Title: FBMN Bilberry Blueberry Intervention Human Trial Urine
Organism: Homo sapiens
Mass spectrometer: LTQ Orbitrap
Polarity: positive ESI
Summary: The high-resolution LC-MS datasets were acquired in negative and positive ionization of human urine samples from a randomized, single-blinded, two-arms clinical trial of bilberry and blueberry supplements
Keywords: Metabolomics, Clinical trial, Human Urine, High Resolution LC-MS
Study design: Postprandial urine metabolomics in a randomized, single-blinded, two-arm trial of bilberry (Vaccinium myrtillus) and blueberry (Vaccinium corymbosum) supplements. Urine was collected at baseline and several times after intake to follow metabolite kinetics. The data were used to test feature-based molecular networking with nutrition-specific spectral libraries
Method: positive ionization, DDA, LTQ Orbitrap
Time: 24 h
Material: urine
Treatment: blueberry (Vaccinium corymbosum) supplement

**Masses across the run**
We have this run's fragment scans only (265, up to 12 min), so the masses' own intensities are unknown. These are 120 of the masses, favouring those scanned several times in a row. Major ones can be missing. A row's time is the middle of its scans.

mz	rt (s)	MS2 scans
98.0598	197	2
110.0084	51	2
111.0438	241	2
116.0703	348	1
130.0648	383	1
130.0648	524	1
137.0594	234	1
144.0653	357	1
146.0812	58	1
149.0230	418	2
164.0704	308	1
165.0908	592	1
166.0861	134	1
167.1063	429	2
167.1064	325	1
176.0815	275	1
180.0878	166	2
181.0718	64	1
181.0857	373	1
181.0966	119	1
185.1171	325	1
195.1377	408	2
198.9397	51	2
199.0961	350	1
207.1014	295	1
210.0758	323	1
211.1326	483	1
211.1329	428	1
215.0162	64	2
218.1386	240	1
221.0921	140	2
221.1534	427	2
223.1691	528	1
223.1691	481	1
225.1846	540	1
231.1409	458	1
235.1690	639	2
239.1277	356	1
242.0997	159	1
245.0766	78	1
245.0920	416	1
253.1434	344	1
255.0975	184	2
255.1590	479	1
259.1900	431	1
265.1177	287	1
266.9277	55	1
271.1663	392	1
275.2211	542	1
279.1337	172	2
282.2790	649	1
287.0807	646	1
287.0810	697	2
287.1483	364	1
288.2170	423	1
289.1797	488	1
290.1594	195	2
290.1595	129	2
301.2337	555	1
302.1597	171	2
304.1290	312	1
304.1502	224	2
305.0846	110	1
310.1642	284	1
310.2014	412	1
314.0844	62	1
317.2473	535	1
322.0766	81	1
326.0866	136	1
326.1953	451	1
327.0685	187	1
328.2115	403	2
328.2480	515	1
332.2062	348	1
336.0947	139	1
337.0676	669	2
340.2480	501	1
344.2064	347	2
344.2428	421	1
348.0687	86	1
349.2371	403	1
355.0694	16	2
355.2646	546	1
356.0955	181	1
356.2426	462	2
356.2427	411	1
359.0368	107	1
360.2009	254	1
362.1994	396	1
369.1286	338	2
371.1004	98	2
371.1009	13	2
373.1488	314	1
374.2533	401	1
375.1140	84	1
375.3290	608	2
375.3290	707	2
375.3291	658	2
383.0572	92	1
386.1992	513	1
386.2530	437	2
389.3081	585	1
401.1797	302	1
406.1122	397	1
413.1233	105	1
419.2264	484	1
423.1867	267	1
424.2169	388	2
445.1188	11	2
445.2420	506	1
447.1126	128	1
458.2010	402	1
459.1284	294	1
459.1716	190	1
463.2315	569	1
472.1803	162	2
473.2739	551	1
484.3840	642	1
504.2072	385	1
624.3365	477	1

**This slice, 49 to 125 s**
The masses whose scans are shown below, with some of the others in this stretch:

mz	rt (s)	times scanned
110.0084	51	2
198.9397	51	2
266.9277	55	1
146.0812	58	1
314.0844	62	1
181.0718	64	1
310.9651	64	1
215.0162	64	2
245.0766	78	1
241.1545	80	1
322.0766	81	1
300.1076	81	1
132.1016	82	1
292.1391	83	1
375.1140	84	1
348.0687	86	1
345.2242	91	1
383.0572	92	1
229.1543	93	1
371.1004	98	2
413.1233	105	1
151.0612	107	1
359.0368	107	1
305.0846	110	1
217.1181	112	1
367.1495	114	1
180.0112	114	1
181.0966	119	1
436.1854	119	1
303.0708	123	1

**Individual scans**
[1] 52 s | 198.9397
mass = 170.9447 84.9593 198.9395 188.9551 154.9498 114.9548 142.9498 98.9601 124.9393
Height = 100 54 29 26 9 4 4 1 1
Likely inorganic or metal-containing ion.

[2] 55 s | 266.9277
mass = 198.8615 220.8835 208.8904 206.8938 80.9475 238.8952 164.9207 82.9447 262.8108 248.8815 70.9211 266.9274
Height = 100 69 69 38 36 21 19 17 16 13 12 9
Likely inorganic or metal-containing ion.

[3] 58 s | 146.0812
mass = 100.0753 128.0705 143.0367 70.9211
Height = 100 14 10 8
Ion C6H12NO3+, likely [M+H]+ of C6H11NO3; structure open.
Peak assignments:
- 100.0753 C5H10NO+ loss of CH2O2
- 128.0705 C6H10NO2+ loss of H2O

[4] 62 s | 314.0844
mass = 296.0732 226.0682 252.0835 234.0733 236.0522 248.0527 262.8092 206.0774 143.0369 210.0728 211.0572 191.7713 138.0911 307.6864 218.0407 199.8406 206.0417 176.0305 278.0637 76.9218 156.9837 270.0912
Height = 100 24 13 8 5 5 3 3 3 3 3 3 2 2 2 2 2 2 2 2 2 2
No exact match. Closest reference: N-acetylneuraminate, CC(=O)NC1C(O)CC(O)(C(=O)O)OC1C(O)C(O)CO ([M+Na]+ 332.0952), shifted by -18.0106 (-H2O). Ion formula C11H17NNaO8+. The link is tentative.
Peak assignments:
- 176.0305 C7H7NNaO3+
- 210.0728 C8H13NNaO4+
- 211.0572 C8H12NaO5+
- 226.0682 C8H13NNaO5+ loss of C3H4O3
- 234.0733 C10H13NNaO4+ loss of CH4O4
- 236.0522 C9H11NNaO5+ loss of C2H6O3
- 252.0835 C10H15NNaO5+ loss of CH2O3
- 296.0732 C11H15NNaO7+ loss of H2O

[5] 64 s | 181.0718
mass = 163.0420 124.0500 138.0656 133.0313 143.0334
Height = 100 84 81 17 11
Ion C7H9N4O2+, likely [M+H]+ of C7H8N4O2; structure open.
Peak assignments:
- 124.0500 C5H6N3O+ loss of C2H3NO
- 138.0656 C6H8N3O+ loss of HNCO

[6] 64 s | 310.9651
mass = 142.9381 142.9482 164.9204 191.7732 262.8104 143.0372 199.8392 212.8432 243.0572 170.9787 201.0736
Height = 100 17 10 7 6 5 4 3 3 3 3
Likely inorganic or metal-containing ion.

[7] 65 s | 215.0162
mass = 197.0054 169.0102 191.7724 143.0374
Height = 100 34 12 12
Tentatively Citric acid, O=C(O)CC(O)(CC(=O)O)C(=O)O (C6H8O7, [M+Na]+).
Peak assignments:
- 169.0102 C5H6NaO5+ loss of CH2O2
- 197.0054 C6H6NaO6+ loss of H2O
Ranked candidates for C6H8O7 [M+Na]+:
- Citric acid, O=C(O)CC(O)(CC(=O)O)C(=O)O, p=53%
- Isocitric acid, O=C(O)CC(C(=O)O)C(O)C(=O)O, p=11%
- 3-hydroxypropane-1,1,3-tricarboxylic acid, O=C(O)C(O)CC(C(=O)O)C(=O)O, p=6%
- 1-hydroxypropane-1,1,3-tricarboxylic acid, O=C(O)CCC(O)(C(=O)O)C(=O)O, p=4%
- 2-(dioxiran-3-ylmethyl)-2-hydroxybutanedioic acid, O=C(O)CC(O)(CC1OO1)C(=O)O, p=4%
- not listed, p=22%

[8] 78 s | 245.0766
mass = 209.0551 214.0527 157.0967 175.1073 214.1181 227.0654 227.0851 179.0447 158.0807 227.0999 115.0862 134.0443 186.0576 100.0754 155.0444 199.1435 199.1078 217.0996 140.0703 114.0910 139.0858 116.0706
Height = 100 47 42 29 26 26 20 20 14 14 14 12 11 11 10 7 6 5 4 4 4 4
Tentatively Pseudouridine, O=c1[nH]cc(C2OC(CO)C(O)C2O)c(=O)[nH]1 or a related isomer (C9H12N2O6, [M+H]+).
Peak assignments:
- 100.0754 C5H10NO+
- 115.0862 C5H11N2O+
- 134.0443 C4H8NO4+
- 140.0703 C7H10NO2+
- 155.0444 C6H7N2O3+ loss of C3H6O3
- 157.0967 C7H13N2O2+ loss of C2O4
- 158.0807 C7H12NO3+ loss of C2HNO3
- 179.0447 C8H7N2O3+
- 209.0551 C9H9N2O4+ loss of 2 H2O
- 227.0654 C9H11N2O5+ loss of H2O
Ranked candidates for C9H12N2O6 [M+H]+:
- Pseudouridine, O=c1[nH]cc(C2OC(CO)C(O)C2O)c(=O)[nH]1, p=37%
- 5-(3,4,5-trihydroxyoxan-2-yl)-1H-pyrimidine-2,4-dione, O=c1[nH]cc(C2OCC(O)C(O)C2O)c(=O)[nH]1, p=3%
- not listed, p=60%

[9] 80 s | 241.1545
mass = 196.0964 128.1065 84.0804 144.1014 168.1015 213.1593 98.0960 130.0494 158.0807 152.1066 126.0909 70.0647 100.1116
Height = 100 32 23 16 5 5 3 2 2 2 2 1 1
The ion is C12H21N2O3+.
Peak assignments:
- 84.0804 C5H10N+
- 128.1065 C7H14NO+
- 144.1014 C7H14NO2+ loss of C5H7NO
- 168.1015 C9H14NO2+ loss of C3H7NO
- 196.0964 C10H14NO3+ loss of C2H7N
- 213.1593 C11H21N2O2+ loss of CO

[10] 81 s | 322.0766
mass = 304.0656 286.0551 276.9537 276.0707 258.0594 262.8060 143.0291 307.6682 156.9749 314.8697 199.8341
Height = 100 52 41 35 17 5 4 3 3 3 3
Ion C11H16NO10+, likely [M+H]+ of C11H15NO10; structure open. Likely class: Carboxylic acids and derivatives.
Peak assignments:
- 258.0594 C10H12NO7+ loss of CH2O2 + H2O
- 276.0707 C10H14NO8+ loss of CH2O2
- 286.0551 C11H12NO8+ loss of 2 H2O
- 304.0656 C11H14NO9+ loss of H2O

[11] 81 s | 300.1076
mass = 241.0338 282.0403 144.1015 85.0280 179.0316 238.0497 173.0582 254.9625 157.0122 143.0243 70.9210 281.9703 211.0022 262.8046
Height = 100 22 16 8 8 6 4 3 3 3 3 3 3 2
Best ion formula, uncertain: C13H18NO7+.
Peak assignments:
- 85.0280 C4H5O2+
- 144.1015 C7H14NO2+
- 241.0338 C10H9O7+ loss of C3H9N

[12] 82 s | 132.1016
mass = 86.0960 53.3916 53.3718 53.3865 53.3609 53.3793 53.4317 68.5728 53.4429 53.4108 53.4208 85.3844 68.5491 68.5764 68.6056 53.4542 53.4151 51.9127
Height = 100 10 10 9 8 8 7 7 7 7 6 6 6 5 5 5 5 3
Ion C6H14NO2+, likely [M+H]+ of C6H13NO2; structure open. Likely class: Carboxylic acids and derivatives. A better scan would help confirm this.
Peak assignments:
- 86.0960 C5H12N+ loss of CH2O2
Ranked candidates for C6H13NO2 [M+H]+:
- Isoleucine, CCC(C)C(N)C(=O)O, p=27%
- Leucine, CC(C)CC(N)C(=O)O, p=5%
- not listed, p=68%

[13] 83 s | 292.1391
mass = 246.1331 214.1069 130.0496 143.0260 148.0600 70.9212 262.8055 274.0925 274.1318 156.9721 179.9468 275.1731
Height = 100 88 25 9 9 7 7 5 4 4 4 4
The ion is C12H22NO7+. Likely class: Carboxylic acids and derivatives.
Peak assignments:
- 130.0496 C5H8NO3+
- 148.0600 C5H10NO4+
- 214.1069 C10H16NO4+ loss of C2H6O3
- 246.1331 C11H20NO5+ loss of CH2O2

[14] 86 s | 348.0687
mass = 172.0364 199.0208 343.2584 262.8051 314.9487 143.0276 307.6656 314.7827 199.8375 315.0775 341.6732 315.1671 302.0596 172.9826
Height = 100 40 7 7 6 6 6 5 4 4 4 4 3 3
Mass differences fit C6H8O6 to 172.0364. Candidate ion formulas, none certain: C14H15NNaO8+, score 0.10. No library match.

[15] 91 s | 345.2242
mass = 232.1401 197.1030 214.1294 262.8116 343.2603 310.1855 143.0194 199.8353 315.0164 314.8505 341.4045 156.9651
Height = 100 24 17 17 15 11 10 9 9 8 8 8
Mass differences fit H2O + NH3 to 310.1855. No formula scored well. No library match.

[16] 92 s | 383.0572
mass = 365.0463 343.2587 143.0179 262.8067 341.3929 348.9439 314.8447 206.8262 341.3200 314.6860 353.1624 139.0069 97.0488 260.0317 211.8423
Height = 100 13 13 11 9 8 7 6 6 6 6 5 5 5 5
Mass differences fit H2O to 365.0463. Candidate ion formulas, none certain: C14H16NaO11+, score 0.21. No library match.

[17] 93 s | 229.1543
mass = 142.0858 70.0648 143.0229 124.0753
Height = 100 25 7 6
Ion C11H21N2O3+, likely [M+H]+ of C11H20N2O3; structure open.
Peak assignments:
- 70.0648 C4H8N+
- 124.0753 C7H10NO+
- 142.0858 C7H12NO2+ loss of C4H9NO

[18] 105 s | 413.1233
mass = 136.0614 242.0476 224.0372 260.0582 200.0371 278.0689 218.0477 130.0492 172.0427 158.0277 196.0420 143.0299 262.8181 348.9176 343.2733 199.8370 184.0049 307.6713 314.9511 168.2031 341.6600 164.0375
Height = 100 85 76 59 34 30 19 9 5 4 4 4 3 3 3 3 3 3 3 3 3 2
Ion C15H21N6O6S+, likely [M+H]+ of C15H20N6O6S; structure open. Likely class: 5'-deoxyribonucleosides.
Peak assignments:
- 130.0492 C5H8NO3+
- 136.0614 C5H6N5+
- 172.0427 C7H10NO2S+
- 200.0371 C8H10NO3S+
- 218.0477 C8H12NO4S+
- 224.0372 C10H10NO3S+
- 242.0476 C10H12NO4S+
- 260.0582 C10H14NO5S+
Ranked candidates for C15H20N6O6S [M+H]+:
- CC(=O)NC(CSCC1OC(n2cnc3c(N)ncnc32)C(O)C1O)C(=O)O (in silico), p=19%
- not listed, p=81%

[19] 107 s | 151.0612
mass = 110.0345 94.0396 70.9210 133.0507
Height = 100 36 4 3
The ion is C6H7N4O+.
Peak assignments:
- 94.0396 C4H4N3+ loss of C2H3NO
- 110.0345 C4H4N3O+ loss of C2H3N

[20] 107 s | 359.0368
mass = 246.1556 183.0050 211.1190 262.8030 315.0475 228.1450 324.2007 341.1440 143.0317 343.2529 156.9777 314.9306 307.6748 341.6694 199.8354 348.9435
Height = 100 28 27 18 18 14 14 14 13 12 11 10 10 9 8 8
Mass differences fit CO2 to 315.0475, C6H8O6 to 183.0050. No formula scored well. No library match.

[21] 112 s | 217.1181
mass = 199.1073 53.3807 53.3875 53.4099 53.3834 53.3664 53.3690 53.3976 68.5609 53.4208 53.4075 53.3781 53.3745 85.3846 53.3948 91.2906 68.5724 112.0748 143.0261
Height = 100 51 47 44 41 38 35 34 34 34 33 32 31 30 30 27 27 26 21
Ion C9H17N2O4+, likely [M+H]+ of C9H16N2O4; structure open. Some main peaks are unassigned, so the spectrum may be mixed.

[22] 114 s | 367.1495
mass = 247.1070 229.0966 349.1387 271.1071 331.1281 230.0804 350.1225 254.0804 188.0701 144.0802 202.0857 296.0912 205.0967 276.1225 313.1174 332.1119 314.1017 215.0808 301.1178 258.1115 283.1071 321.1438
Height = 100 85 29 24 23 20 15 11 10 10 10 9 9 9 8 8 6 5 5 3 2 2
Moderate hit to Tryptophan 2-C-mannoside, C(O)C1OC(c2[nH]c3ccccc3c2CC(N)C(=O)O)C(O)C(O)C1O; C17H22N2O7 as [M+H]+. The formula is firmer than the structure. Compound class: Organoheterocyclic compounds / Indoles and derivatives.
Peak assignments:
- 144.0802 C10H10N+
- 205.0967 C11H13N2O2+
- 229.0966 C13H13N2O2+
- 230.0804 C13H12NO3+
- 247.1070 C13H15N2O3+
- 331.1281 C17H19N2O5+ loss of 2 H2O
- 332.1119 C17H18NO6+ loss of H2O + NH3
- 349.1387 C17H21N2O6+ loss of H2O
- 350.1225 C17H20NO7+ loss of NH3

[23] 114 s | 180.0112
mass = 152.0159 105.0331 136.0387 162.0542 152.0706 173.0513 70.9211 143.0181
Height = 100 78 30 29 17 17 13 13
Best ion formula, uncertain: C8H6NO2S+.
Peak assignments:
- 105.0331 C7H5O+ loss of CHNOS
- 136.0387 C7H6NO2+ loss of CS
- 152.0159 C7H6NOS+ loss of CO

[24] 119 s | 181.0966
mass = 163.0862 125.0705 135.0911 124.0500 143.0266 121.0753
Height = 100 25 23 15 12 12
The ion is C9H13N2O2+.
Peak assignments:
- 121.0753 C7H9N2+ loss of C2H4O2
- 125.0705 C6H9N2O+ loss of C3H4O
- 135.0911 C8H11N2+ loss of CH2O2
- 163.0862 C9H11N2O+ loss of H2O

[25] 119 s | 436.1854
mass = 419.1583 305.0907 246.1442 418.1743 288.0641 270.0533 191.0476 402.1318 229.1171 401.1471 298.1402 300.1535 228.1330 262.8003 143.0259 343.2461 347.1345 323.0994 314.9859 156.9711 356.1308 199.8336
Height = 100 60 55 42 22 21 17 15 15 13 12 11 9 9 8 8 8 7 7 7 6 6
Ion C16H30N5O7S+, likely [M+H]+ of C16H29N5O7S; structure open. Likely class: Polypeptides.
Peak assignments:
- 191.0476 C6H11N2O3S+
- 228.1330 C10H18N3O3+
- 229.1171 C10H17N2O4+
- 246.1442 C10H20N3O4+
- 288.0641 C10H14N3O5S+
- 305.0907 C10H17N4O5S+
- 401.1471 C16H25N4O6S+ loss of H2O + NH3
- 418.1743 C16H28N5O6S+ loss of H2O
- 419.1583 C16H27N4O7S+ loss of NH3
Ranked candidates for C16H29N5O7S [M+H]+:
- CC(C)CC(NC(=O)C(CC(N)=O)NC(=O)C(CO)NC(=O)C(N)CS)C(=O)O (in silico), p=6%
- CCC(C)C(NC(=O)C(CC(N)=O)NC(=O)C(CO)NC(=O)C(N)CS)C(=O)O (in silico), p=4%
- not listed, p=90%

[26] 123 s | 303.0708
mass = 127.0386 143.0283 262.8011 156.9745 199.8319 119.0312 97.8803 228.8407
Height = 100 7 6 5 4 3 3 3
Best ion formula, uncertain: C12H15O9+. This ion alone may not settle the call.
Peak assignments:
- 127.0386 C6H7O3+

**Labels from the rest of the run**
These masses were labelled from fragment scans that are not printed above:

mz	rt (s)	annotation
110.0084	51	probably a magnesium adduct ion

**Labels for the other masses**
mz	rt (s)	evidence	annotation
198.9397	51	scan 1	probably an inorganic or metal-containing ion
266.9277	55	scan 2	probably an inorganic or metal-containing ion
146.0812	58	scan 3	probably C6H11NO3 [M+H]+
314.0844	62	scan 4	C11H17NNaO8+
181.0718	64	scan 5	probably C7H8N4O2 [M+H]+
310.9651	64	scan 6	probably an inorganic or metal-containing ion
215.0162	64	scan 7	tentatively Citric acid, C6H8O7 [M+Na]+
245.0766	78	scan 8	tentatively Pseudouridine or an isomer, C9H12N2O6 [M+H]+
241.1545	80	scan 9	C12H21N2O3+
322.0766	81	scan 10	probably C11H15NO10 [M+H]+
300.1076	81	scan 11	tentatively C13H18NO7+
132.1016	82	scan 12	probably C6H13NO2 [M+H]+
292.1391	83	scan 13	C12H22NO7+
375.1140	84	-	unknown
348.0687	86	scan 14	unknown
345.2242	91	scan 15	unknown
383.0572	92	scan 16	unknown
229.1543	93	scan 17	probably C11H20N2O3 [M+H]+
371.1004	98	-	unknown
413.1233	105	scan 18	probably C15H20N6O6S [M+H]+
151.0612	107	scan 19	C6H7N4O+
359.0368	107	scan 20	unknown
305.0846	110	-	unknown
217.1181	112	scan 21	probably C9H16N2O4 [M+H]+ (the spectrum may be mixed)
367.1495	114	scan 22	tentatively Tryptophan 2-C-mannoside or an isomer, C17H22N2O7 [M+H]+
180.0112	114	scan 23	tentatively C8H6NO2S+
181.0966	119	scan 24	C9H13N2O2+
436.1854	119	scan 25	probably C16H29N5O7S [M+H]+
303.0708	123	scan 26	tentatively C12H15O9+